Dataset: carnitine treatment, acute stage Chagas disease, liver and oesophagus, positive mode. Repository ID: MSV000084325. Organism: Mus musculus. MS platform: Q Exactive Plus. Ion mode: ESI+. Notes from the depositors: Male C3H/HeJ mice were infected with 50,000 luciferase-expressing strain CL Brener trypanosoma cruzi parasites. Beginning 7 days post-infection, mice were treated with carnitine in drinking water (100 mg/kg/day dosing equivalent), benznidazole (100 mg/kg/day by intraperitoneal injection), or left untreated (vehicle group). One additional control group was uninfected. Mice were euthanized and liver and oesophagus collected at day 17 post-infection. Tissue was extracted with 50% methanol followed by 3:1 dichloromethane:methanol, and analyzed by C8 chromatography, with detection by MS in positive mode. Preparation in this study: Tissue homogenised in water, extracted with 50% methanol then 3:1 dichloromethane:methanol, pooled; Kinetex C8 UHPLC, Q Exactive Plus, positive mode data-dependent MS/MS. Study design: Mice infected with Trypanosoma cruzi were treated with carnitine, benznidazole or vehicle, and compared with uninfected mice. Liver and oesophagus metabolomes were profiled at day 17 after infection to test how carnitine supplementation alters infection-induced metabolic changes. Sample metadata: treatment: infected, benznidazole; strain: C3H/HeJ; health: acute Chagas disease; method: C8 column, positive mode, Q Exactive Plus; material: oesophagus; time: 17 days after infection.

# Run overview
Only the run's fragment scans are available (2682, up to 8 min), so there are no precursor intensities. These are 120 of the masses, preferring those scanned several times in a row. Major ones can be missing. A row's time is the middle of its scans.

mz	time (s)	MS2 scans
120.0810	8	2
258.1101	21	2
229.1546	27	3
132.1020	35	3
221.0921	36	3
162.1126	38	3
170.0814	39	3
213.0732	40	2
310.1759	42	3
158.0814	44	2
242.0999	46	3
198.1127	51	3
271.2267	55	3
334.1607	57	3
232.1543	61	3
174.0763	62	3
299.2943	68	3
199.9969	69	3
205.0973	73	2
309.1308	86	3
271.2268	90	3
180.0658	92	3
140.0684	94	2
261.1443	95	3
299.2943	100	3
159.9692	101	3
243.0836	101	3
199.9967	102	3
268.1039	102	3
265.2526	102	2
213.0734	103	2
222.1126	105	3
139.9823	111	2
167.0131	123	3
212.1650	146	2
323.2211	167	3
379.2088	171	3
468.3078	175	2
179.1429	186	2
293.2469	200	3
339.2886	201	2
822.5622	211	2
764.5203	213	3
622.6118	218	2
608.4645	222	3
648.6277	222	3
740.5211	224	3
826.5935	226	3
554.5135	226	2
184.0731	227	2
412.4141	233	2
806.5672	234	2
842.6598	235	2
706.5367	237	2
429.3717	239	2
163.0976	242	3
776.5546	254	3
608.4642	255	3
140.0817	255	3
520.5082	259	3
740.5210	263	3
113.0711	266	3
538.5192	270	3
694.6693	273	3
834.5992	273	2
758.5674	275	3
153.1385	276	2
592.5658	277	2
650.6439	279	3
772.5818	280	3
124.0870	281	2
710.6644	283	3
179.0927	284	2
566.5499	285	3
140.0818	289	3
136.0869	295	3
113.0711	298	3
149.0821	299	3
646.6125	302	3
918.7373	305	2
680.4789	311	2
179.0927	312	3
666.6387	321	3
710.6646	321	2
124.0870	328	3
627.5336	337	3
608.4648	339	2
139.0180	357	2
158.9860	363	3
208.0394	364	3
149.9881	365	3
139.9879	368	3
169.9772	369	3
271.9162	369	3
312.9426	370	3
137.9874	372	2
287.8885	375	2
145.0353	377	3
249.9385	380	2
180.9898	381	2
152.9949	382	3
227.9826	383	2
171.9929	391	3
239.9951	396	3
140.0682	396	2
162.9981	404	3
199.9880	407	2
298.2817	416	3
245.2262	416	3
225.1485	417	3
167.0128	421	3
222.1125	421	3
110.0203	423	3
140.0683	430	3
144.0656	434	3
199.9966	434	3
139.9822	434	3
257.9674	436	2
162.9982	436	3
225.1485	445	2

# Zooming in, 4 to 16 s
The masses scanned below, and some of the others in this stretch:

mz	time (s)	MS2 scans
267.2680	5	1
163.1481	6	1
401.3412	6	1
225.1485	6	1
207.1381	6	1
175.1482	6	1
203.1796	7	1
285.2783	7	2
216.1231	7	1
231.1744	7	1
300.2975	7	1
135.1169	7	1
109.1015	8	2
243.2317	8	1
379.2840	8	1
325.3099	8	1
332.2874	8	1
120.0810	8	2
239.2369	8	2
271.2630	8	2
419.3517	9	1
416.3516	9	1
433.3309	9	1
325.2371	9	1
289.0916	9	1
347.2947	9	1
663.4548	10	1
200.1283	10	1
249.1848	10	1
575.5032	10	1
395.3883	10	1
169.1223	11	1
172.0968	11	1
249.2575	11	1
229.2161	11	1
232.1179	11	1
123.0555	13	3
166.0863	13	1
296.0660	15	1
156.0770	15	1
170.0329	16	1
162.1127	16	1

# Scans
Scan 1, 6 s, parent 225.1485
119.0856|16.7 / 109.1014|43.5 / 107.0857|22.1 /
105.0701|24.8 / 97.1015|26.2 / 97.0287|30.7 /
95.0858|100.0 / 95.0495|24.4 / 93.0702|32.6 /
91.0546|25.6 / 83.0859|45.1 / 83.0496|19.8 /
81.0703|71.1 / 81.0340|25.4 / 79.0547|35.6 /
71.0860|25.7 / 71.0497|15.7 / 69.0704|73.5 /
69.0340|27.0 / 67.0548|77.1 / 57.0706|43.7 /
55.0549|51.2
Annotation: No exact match. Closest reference: FA 18:3;O2 ([M+H-H2O]+ 293.2111), shifted by -68.0626 (-C5H8). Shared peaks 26, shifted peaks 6. That gives C13H21O3+. The scaffold is a hypothesis.
Peaks: 119.0856 C9H11+; 109.1014 C8H13+; 107.0857 C8H11+; 105.0701 C8H9+; 97.1015 C7H13+; 95.0858 C7H11+; 95.0495 C6H7O+; 93.0702 C7H9+; 91.0546 C7H7+; 83.0859 C6H11+; 83.0496 C5H7O+; 81.0703 C6H9+; 81.0340 C5H5O+; 79.0547 C6H7+; 71.0497 C4H7O+; 69.0704 C5H9+; 69.0340 C4H5O+; 67.0548 C5H7+; 55.0549 C4H7+

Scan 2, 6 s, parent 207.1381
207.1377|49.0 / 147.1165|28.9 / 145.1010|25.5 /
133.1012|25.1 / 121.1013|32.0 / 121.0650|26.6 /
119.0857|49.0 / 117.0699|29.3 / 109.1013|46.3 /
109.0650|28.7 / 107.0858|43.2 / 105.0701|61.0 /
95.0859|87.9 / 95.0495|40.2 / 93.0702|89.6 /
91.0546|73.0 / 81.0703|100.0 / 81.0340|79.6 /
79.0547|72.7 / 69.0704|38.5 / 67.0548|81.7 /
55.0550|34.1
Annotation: Level 4: C13H19O2+.
Peaks: 207.1377 C13H19O2+ (precursor); 147.1165 C11H15+ loss of C2H4O2; 145.1010 C11H13+ loss of C2H6O2; 133.1012 C10H13+ loss of C3H6O2; 121.1013 C9H13+ loss of C4H6O2; 121.0650 C8H9O+ loss of C5H10O; 119.0857 C9H11+ loss of C4H8O2; 117.0699 C9H9+ loss of C4H10O2; 109.1013 C8H13+ loss of C5H6O2; 109.0650 C7H9O+ loss of C6H10O; 107.0858 C8H11+; 105.0701 C8H9+; 95.0859 C7H11+; 95.0495 C6H7O+; 93.0702 C7H9+; 91.0546 C7H7+; 81.0703 C6H9+; 81.0340 C5H5O+; 79.0547 C6H7+; 69.0704 C5H9+; 67.0548 C5H7+; 55.0550 C4H7+

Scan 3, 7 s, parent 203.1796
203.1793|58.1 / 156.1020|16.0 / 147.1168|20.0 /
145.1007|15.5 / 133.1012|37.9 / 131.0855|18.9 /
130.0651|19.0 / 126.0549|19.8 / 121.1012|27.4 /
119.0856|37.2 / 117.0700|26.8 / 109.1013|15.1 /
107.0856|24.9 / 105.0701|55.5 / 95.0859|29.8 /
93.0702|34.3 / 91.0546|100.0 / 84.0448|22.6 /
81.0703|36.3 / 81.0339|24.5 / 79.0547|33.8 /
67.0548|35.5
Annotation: The ion is best explained as C15H23+.
Peaks: 203.1793 C15H23+ (precursor); 147.1168 C11H15+ loss of C4H8; 145.1007 C11H13+ loss of C4H10; 133.1012 C10H13+ loss of C5H10; 131.0855 C10H11+ loss of C5H12; 121.1012 C9H13+ loss of C6H10; 119.0856 C9H11+ loss of C6H12; 117.0700 C9H9+ loss of C6H14; 109.1013 C8H13+ loss of C7H10; 107.0856 C8H11+ loss of C7H12; 105.0701 C8H9+ loss of C7H14; 95.0859 C7H11+; 93.0702 C7H9+; 91.0546 C7H7+; 81.0703 C6H9+; 79.0547 C6H7+; 67.0548 C5H7+

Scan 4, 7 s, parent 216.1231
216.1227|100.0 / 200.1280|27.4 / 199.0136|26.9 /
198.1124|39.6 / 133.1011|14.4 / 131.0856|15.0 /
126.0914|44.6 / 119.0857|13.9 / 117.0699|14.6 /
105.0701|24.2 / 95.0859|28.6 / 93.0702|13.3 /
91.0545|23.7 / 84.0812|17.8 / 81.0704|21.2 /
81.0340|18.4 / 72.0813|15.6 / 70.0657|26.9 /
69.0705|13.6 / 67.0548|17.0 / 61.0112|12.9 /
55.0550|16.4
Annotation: Composition C10H18NO4+; not identified further.
Peaks: 216.1227 C10H18NO4+ (precursor); 198.1124 C10H16NO3+ loss of H2O; 126.0914 C7H12NO+ loss of C3H6O3; 119.0857 C9H11+; 117.0699 C9H9+; 105.0701 C8H9+; 95.0859 C7H11+; 93.0702 C7H9+; 91.0545 C7H7+; 84.0812 C5H10N+; 81.0704 C6H9+; 81.0340 C5H5O+; 72.0813 C4H10N+; 70.0657 C4H8N+; 69.0705 C5H9+; 67.0548 C5H7+; 55.0550 C4H7+

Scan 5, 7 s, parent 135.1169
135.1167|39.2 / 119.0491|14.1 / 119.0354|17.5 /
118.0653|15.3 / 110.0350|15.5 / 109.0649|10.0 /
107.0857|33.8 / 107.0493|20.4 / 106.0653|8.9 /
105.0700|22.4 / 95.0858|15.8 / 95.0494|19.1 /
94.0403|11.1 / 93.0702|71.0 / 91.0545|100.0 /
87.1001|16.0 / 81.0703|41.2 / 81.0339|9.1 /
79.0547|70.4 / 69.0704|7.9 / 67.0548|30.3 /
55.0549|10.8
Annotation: Composition C10H15+; not identified further.
Peaks: 135.1167 C10H15+ (precursor); 107.0857 C8H11+ loss of C2H4; 105.0700 C8H9+ loss of C2H6; 95.0858 C7H11+ loss of C3H4; 93.0702 C7H9+ loss of C3H6; 91.0545 C7H7+ loss of C3H8; 81.0703 C6H9+ loss of C4H6; 79.0547 C6H7+ loss of C4H8; 69.0704 C5H9+ loss of C5H6; 67.0548 C5H7+ loss of C5H8; 55.0549 C4H7+ loss of C6H8

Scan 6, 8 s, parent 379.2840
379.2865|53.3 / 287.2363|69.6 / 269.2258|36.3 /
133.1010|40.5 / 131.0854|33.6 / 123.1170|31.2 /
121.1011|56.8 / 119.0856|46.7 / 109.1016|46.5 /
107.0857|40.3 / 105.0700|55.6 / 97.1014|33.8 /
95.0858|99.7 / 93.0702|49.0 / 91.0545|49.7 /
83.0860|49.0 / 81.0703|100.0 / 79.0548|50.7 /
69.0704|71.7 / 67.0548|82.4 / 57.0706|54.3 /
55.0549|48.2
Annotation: Composition C23H39O4+; not identified further.
Peaks: 379.2865 C23H39O4+ (precursor); 287.2363 C20H31O+ loss of C3H8O3; 269.2258 C20H29+; 133.1010 C10H13+; 131.0854 C10H11+; 123.1170 C9H15+; 121.1011 C9H13+; 119.0856 C9H11+; 109.1016 C8H13+; 107.0857 C8H11+; 105.0700 C8H9+; 97.1014 C7H13+; 95.0858 C7H11+; 93.0702 C7H9+; 91.0545 C7H7+; 83.0860 C6H11+; 81.0703 C6H9+; 79.0548 C6H7+; 69.0704 C5H9+; 67.0548 C5H7+; 57.0706 C4H9+; 55.0549 C4H7+

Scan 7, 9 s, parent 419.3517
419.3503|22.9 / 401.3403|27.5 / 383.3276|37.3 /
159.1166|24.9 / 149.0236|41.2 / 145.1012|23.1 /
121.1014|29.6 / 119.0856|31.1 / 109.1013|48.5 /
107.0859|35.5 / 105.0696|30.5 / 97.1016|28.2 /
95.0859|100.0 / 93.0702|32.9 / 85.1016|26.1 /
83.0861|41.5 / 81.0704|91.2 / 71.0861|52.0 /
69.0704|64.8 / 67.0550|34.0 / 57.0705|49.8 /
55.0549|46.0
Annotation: Likely formula C27H46O3 ([M+H]+, ion C27H47O3+). Likely class: Steroids and steroid derivatives.
Peaks: 419.3503 C27H47O3+ (precursor); 401.3403 C27H45O2+ loss of H2O; 159.1166 C12H15+; 145.1012 C11H13+; 121.1014 C9H13+; 119.0856 C9H11+; 109.1013 C8H13+; 107.0859 C8H11+; 105.0696 C8H9+; 97.1016 C7H13+; 95.0859 C7H11+; 93.0702 C7H9+; 85.1016 C6H13+; 83.0861 C6H11+; 81.0704 C6H9+; 71.0861 C5H11+; 69.0704 C5H9+; 67.0550 C5H7+; 57.0705 C4H9+; 55.0549 C4H7+
Ranked candidates for C27H46O3 [M+H]+: 0.12 7alpha,25-dihydroxycholesterol, CC(CCCC(C)(C)O)C1CCC2C3C(O)C=C4CC(O)CCC4(C)C3CCC12C; 0.11 cholestan-6-oxo-3,5-diol (LMST01010126), CC(C)CCCC(C)C1CCC2C3CC(=O)C4(O)CC(O)CCC4(C)C3CCC12C; 0.05 CC(C)CCCC(C)C1CCC2C3C=CC4(OO)CC(O)CCC4(C)C3CCC12C; 0.05 cholest-5-ene-3beta,7alpha,26-triol, CC(CO)CCCC(C)C1CCC2C3C(O)C=C4CC(O)CCC4(C)C3CCC12C; 0.05 CC(C)CCCC(C)C1CCC2C3C(O)C=C4CC(O)C(O)CC4(C)C3CCC12C; 0.62 not listed

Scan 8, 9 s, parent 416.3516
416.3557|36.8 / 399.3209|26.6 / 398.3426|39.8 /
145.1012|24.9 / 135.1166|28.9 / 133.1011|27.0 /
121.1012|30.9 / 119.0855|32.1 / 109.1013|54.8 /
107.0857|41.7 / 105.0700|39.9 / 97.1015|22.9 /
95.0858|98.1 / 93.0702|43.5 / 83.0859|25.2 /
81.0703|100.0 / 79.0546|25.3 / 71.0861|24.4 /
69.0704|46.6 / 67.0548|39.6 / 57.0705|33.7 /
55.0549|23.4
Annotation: Composition C27H46NO2+; not identified further.
Peaks: 416.3557 C27H46NO2+ (precursor); 398.3426 C27H44NO+ loss of H2O; 145.1012 C11H13+; 135.1166 C10H15+; 133.1011 C10H13+; 121.1012 C9H13+; 119.0855 C9H11+; 109.1013 C8H13+; 107.0857 C8H11+; 105.0700 C8H9+; 97.1015 C7H13+; 95.0858 C7H11+; 93.0702 C7H9+; 83.0859 C6H11+; 81.0703 C6H9+; 79.0546 C6H7+; 71.0861 C5H11+; 69.0704 C5H9+; 67.0548 C5H7+; 57.0705 C4H9+; 55.0549 C4H7+

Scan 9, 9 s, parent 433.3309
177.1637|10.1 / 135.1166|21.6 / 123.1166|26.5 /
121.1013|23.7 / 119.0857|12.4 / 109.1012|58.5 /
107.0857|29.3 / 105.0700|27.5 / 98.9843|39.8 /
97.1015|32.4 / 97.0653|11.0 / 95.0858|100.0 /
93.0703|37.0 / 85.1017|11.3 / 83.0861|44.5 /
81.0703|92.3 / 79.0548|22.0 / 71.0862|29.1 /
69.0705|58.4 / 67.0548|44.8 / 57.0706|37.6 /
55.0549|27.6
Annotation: Composition C27H45O4+; not identified further.
Peaks: 177.1637 C13H21+; 135.1166 C10H15+; 123.1166 C9H15+; 121.1013 C9H13+; 119.0857 C9H11+; 109.1012 C8H13+; 107.0857 C8H11+; 105.0700 C8H9+; 97.1015 C7H13+; 97.0653 C6H9O+; 95.0858 C7H11+; 93.0703 C7H9+; 85.1017 C6H13+; 83.0861 C6H11+; 81.0703 C6H9+; 79.0548 C6H7+; 71.0862 C5H11+; 69.0705 C5H9+; 67.0548 C5H7+; 57.0706 C4H9+; 55.0549 C4H7+

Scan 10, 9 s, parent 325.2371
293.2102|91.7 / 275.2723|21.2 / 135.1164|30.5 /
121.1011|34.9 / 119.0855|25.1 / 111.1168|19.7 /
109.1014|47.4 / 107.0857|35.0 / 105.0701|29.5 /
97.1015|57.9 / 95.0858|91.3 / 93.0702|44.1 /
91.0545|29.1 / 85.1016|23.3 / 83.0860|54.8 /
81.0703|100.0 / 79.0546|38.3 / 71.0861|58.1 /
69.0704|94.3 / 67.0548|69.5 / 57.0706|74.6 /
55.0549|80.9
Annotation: Composition C19H33O4+; not identified further.
Peaks: 135.1164 C10H15+; 121.1011 C9H13+; 119.0855 C9H11+; 111.1168 C8H15+; 109.1014 C8H13+; 107.0857 C8H11+; 105.0701 C8H9+; 97.1015 C7H13+; 95.0858 C7H11+; 93.0702 C7H9+; 91.0545 C7H7+; 85.1016 C6H13+; 83.0860 C6H11+; 81.0703 C6H9+; 79.0546 C6H7+; 71.0861 C5H11+; 69.0704 C5H9+; 67.0548 C5H7+; 57.0706 C4H9+; 55.0549 C4H7+

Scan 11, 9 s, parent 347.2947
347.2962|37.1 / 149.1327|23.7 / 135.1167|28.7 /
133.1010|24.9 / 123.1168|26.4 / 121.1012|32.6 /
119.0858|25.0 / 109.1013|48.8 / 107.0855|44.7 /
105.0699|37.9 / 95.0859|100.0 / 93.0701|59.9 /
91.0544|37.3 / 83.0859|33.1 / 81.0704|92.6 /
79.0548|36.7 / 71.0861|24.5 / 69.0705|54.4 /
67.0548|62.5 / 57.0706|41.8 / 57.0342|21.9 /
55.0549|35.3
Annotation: Composition C23H39O2+; not identified further.
Peaks: 347.2962 C23H39O2+ (precursor); 149.1327 C11H17+; 135.1167 C10H15+; 133.1010 C10H13+; 123.1168 C9H15+; 121.1012 C9H13+; 119.0858 C9H11+; 109.1013 C8H13+; 107.0855 C8H11+; 105.0699 C8H9+; 95.0859 C7H11+; 93.0701 C7H9+; 91.0544 C7H7+; 83.0859 C6H11+; 81.0704 C6H9+; 79.0548 C6H7+; 71.0861 C5H11+; 69.0705 C5H9+; 67.0548 C5H7+; 57.0706 C4H9+; 57.0342 C3H5O+; 55.0549 C4H7+

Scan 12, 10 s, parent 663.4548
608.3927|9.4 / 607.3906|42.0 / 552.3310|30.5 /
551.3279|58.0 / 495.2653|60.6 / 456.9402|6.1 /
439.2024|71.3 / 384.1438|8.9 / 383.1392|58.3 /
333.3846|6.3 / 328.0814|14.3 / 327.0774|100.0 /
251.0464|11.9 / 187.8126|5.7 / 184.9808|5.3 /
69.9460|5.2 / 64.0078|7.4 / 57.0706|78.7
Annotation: [M+H]+ of C42H63O4P. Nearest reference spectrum Tris(2,4-di-tert-butylphenyl)phosphate, c1(OP(=O)(Oc2ccc(C(C)(C)C)cc2C(C)(C)C)Oc2ccc(C(C)(C)C)cc2C(C)(C)C)ccc(C(C)(C)C)cc1C(C)(C)C; the fit is partial, so an isomer is as likely. (Organic acids and derivatives / Organic phosphoric acids and derivatives).
Peaks: 607.3906 C38H56O4P+ loss of C4H8; 551.3279 C34H48O4P+; 495.2653 C30H40O4P+; 439.2024 C26H32O4P+; 327.0774 C18H16O4P+

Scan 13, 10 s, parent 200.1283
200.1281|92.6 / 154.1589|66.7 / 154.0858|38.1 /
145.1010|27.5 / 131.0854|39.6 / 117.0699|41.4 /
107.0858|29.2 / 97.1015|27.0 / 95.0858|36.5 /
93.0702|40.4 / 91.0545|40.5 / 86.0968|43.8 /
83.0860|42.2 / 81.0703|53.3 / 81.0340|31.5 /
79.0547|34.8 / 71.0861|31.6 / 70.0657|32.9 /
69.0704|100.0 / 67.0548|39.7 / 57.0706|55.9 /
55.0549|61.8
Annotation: Composition C10H18NO3+; not identified further.
Peaks: 200.1281 C10H18NO3+ (precursor); 154.0858 C8H12NO2+ loss of C2H6O; 117.0699 C9H9+; 107.0858 C8H11+ loss of C2H7NO3; 97.1015 C7H13+; 95.0858 C7H11+; 93.0702 C7H9+; 91.0545 C7H7+; 83.0860 C6H11+; 81.0703 C6H9+; 81.0340 C5H5O+; 79.0547 C6H7+; 71.0861 C5H11+; 69.0704 C5H9+; 67.0548 C5H7+; 57.0706 C4H9+; 55.0549 C4H7+

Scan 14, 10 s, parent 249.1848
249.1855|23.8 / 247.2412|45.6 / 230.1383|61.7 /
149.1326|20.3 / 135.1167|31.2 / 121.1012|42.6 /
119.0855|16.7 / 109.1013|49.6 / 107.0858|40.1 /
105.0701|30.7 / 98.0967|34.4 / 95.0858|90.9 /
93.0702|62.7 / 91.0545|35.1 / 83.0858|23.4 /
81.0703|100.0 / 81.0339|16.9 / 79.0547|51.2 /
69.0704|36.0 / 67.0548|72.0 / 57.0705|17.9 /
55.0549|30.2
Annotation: Composition C16H25O2+; not identified further.
Peaks: 249.1855 C16H25O2+ (precursor); 149.1326 C11H17+; 135.1167 C10H15+; 121.1012 C9H13+; 119.0855 C9H11+; 109.1013 C8H13+; 107.0858 C8H11+; 105.0701 C8H9+; 95.0858 C7H11+; 93.0702 C7H9+; 91.0545 C7H7+; 83.0858 C6H11+; 81.0703 C6H9+; 81.0339 C5H5O+; 79.0547 C6H7+; 69.0704 C5H9+; 67.0548 C5H7+; 57.0705 C4H9+; 55.0549 C4H7+

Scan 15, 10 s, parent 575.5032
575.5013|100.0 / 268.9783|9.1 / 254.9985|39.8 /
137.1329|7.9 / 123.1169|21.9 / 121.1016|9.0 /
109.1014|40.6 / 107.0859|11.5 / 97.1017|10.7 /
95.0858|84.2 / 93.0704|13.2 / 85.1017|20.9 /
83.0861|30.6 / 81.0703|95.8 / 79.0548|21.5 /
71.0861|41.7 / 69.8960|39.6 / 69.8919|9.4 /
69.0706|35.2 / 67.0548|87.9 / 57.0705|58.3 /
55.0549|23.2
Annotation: Likely formula C37H68O5 ([M+H-H2O]+, ion C37H67O4+). Likely class: Glycerolipids.
Peaks: 575.5013 C37H67O4+ (precursor); 137.1329 C10H17+; 123.1169 C9H15+; 121.1016 C9H13+; 109.1014 C8H13+; 107.0859 C8H11+; 97.1017 C7H13+; 95.0858 C7H11+; 93.0704 C7H9+; 85.1017 C6H13+; 83.0861 C6H11+; 81.0703 C6H9+; 79.0548 C6H7+; 71.0861 C5H11+; 69.0706 C5H9+; 67.0548 C5H7+; 57.0705 C4H9+; 55.0549 C4H7+

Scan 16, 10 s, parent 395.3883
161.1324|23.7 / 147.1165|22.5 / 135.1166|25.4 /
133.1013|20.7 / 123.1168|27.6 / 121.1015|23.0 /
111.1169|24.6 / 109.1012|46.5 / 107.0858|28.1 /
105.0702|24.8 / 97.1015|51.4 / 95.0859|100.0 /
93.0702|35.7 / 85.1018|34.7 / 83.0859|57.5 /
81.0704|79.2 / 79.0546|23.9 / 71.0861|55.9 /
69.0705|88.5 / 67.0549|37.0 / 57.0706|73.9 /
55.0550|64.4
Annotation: Composition C26H51O2+; not identified further.
Peaks: 161.1324 C12H17+; 147.1165 C11H15+; 135.1166 C10H15+; 133.1013 C10H13+; 123.1168 C9H15+; 121.1015 C9H13+; 111.1169 C8H15+; 109.1012 C8H13+; 107.0858 C8H11+; 105.0702 C8H9+; 97.1015 C7H13+; 95.0859 C7H11+; 93.0702 C7H9+; 85.1018 C6H13+; 83.0859 C6H11+; 81.0704 C6H9+; 79.0546 C6H7+; 71.0861 C5H11+; 69.0705 C5H9+; 67.0549 C5H7+; 57.0706 C4H9+; 55.0550 C4H7+

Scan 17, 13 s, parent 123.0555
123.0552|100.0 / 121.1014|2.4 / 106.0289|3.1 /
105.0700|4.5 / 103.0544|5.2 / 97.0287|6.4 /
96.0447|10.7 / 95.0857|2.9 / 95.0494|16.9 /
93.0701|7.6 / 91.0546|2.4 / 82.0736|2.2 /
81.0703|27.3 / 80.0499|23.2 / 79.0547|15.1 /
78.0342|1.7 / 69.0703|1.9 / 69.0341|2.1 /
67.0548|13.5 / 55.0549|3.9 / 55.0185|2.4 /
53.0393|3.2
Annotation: Composition C6H7N2O+; not identified further.

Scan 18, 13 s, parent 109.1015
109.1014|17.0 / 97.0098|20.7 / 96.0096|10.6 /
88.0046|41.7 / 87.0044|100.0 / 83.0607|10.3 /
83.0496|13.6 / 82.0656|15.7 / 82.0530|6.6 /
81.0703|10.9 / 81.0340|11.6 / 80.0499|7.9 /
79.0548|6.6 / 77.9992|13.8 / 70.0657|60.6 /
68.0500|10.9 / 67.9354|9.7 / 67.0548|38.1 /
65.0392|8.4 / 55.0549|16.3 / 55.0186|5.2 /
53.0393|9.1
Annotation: Mass differences fit C2H4 to 81.0703, C3H6 to 67.0548. By mass alone: 81.0703 C6H9+, 79.0548 C6H7+, 67.0548 C5H7+, 65.0392 C5H5+, 55.0549 C4H7+, 53.0393 C4H5+. Formula: undetermined. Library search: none.

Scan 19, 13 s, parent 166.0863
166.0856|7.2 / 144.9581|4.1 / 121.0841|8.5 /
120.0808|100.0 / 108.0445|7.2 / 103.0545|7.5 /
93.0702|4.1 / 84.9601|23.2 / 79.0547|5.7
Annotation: Likely formula C9H11NO2 ([M+H]+, ion C9H12NO2+).
Peaks: 166.0856 C9H12NO2+ (precursor); 120.0808 C8H10N+ loss of CH2O2; 108.0445 C6H6NO+ loss of C3H6O; 103.0545 C8H7+ loss of CH5NO2; 93.0702 C7H9+ loss of C2H3NO2; 79.0547 C6H7+ loss of C3H5NO2
Ranked candidates for C9H11NO2 [M+H]+: 0.48 Phenylalanine, NC(Cc1ccccc1)C(=O)O; 0.52 not listed

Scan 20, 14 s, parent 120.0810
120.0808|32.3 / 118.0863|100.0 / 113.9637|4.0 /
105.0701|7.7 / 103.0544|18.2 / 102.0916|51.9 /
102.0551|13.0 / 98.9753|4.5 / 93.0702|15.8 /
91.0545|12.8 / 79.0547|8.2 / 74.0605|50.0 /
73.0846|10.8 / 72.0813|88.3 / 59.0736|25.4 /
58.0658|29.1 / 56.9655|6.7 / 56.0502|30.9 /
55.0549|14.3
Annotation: Composition C8H10N+; not identified further.

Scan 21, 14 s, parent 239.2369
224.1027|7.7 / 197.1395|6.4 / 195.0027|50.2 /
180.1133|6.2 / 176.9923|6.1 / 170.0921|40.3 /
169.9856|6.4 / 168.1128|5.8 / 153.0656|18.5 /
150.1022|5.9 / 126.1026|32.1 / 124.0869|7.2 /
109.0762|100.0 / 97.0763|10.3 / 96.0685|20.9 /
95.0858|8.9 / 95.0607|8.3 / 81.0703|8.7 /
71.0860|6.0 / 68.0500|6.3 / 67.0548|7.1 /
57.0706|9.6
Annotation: Composition C16H31O+; not identified further. A better scan would help confirm this. Some main peaks are unassigned, so the spectrum may be mixed.

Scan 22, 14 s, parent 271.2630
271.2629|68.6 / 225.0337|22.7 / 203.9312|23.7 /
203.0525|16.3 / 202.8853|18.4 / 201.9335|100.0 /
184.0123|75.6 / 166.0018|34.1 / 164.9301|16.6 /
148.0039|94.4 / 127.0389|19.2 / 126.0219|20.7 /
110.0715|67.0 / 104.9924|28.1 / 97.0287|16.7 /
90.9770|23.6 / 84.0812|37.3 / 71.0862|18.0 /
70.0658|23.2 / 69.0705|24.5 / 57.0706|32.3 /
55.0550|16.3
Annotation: By mass alone: 71.0862 C5H11+, 70.0658 C4H8N+, 69.0705 C5H9+, 57.0706 C4H9+, 55.0550 C4H7+. Commonly read as 70.0658 (proline immonium), though other structures fit. Formula: undetermined. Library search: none.

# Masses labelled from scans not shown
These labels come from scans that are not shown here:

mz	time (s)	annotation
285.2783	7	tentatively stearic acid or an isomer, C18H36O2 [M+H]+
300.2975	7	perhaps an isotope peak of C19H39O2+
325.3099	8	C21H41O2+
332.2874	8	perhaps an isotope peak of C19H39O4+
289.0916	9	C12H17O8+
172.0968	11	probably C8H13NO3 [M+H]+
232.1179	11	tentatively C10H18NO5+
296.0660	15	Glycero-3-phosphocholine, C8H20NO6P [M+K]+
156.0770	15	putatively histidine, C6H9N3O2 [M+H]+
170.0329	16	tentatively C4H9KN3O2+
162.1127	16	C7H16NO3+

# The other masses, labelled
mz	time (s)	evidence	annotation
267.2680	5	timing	probably [M+H-H2O]+ of the molecule that gives 285.2783 (tentatively stearic acid or an isomer)
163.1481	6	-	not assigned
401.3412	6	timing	probably [M+H-H2O]+ of the molecule that gives 419.3517 (C27H46O3)
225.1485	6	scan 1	C13H21O3+
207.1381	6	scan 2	C13H19O2+
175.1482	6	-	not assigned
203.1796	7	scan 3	C15H23+
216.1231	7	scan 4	C10H18NO4+
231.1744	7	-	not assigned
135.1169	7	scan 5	C10H15+
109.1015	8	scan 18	not assigned
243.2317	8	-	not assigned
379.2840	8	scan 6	C23H39O4+
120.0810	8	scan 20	probably C8H10N+
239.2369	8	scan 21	probably C16H31O+ (the spectrum may be mixed)
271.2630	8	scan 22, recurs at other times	not assigned (perhaps background, or a peak's tail)
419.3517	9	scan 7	probably C27H46O3 [M+H]+
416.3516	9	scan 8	C27H46NO2+
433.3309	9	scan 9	C27H45O4+
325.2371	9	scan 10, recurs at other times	C19H33O4+ (perhaps background, or a peak's tail)
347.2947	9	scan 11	C23H39O2+
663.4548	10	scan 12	tentatively Tris(2,4-di-tert-butylphenyl)phosphate or an isomer, C42H63O4P [M+H]+, usually a lab contaminant
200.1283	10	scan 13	C10H18NO3+
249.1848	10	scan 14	C16H25O2+
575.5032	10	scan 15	probably C37H68O5 [M+H-H2O]+
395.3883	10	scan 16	C26H51O2+
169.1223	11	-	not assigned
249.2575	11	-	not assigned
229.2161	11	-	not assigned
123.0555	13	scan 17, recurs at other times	probably C6H7N2O+ (perhaps background, or a peak's tail)
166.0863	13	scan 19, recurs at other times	probably C9H11NO2 [M+H]+ (perhaps background, or a peak's tail)

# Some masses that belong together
- At 7 s, 2 masses probably come from one molecule, tentatively stearic acid or an isomer (C18H36O2): 285.2783 [M+H]+ and 267.2680 [M+H-H2O]+.
- At 9 s, 2 masses probably come from one molecule, C27H46O3: 419.3517 [M+H]+ and 401.3412 [M+H-H2O]+.